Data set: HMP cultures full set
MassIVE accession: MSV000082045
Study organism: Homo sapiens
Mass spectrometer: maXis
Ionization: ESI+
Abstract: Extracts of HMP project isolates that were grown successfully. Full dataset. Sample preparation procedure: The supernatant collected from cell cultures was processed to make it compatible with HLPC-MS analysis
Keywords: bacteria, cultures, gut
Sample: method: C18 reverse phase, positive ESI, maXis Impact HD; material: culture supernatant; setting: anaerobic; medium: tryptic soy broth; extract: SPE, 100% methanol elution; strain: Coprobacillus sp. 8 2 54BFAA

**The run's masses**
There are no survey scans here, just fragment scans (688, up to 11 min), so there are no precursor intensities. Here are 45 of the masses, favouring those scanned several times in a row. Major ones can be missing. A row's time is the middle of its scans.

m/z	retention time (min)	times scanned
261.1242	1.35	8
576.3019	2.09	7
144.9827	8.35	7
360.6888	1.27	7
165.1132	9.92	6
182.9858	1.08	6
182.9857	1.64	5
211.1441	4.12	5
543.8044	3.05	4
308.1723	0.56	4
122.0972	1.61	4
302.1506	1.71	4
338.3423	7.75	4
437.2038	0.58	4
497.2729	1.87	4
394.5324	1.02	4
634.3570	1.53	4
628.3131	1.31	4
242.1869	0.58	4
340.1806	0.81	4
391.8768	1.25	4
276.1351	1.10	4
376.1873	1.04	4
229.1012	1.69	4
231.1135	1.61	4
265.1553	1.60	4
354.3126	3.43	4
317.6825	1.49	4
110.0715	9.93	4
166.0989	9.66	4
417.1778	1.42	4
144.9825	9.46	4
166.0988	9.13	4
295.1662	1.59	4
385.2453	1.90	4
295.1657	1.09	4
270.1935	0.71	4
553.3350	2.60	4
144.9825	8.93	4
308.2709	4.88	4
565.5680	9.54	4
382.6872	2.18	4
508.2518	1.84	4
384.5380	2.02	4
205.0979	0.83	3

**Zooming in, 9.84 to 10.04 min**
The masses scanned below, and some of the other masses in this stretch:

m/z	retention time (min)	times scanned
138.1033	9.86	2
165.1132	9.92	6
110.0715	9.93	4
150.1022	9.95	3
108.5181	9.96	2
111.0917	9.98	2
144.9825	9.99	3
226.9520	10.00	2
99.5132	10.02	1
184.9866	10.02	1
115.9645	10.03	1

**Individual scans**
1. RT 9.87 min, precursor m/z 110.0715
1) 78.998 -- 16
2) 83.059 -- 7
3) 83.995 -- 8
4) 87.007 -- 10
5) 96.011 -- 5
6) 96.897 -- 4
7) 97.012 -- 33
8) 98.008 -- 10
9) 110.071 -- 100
Tentative composition C5H8N3+. This scan alone may not settle the call.

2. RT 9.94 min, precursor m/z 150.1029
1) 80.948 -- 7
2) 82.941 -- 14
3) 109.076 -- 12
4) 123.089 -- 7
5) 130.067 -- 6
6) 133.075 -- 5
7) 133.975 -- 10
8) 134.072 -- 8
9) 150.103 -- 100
Tentative composition C8H12N3+. This scan alone may not settle the call.

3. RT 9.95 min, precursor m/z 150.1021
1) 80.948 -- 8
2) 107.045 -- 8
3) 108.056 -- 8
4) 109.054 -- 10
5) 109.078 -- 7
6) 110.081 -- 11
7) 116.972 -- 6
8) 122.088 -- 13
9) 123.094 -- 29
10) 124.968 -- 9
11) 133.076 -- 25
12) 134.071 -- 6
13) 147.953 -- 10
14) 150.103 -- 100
The ion is C8H12N3+. This scan alone may not settle the call.

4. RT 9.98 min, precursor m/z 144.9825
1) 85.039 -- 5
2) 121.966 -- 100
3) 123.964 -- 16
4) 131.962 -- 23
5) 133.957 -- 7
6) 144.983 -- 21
Likely inorganic or metal-containing ion. (p = 0.80)

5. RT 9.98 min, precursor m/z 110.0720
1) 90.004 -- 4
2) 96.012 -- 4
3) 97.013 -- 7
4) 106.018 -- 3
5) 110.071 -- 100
The ion is C5H8N3+. This scan alone may not settle the call.

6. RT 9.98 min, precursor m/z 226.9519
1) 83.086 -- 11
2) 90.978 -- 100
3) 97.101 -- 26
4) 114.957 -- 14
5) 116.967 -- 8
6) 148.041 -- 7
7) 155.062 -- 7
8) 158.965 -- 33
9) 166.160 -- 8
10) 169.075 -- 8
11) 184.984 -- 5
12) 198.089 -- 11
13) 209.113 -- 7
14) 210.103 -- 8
Likely salt cluster ion. This scan alone may not settle the call. (p = 0.95)

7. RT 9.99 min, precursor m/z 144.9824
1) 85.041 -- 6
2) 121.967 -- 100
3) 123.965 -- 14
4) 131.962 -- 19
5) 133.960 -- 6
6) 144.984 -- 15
Likely inorganic or metal-containing ion. (p = 0.80)

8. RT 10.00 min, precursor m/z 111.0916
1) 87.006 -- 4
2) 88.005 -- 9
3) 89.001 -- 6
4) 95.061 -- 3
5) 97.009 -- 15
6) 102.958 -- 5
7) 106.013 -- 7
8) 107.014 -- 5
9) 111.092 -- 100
Tentative composition C6H11N2+. This scan alone may not settle the call.

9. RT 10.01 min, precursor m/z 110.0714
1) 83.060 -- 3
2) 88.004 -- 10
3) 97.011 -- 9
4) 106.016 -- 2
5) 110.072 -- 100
Likely formula C5H7N3 ([M+H]+, ion C5H8N3+).

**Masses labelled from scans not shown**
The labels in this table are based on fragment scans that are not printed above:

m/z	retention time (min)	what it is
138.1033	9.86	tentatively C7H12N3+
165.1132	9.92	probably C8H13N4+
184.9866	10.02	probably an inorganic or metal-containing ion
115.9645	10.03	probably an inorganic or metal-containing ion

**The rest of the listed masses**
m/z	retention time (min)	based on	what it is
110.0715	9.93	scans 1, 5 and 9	probably C5H7N3 [M+H]+
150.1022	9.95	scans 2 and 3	tentatively C8H12N3+
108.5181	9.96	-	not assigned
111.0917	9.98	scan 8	tentatively C6H11N2+
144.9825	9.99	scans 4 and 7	probably an inorganic or metal-containing ion
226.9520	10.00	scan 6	probably a salt cluster ion
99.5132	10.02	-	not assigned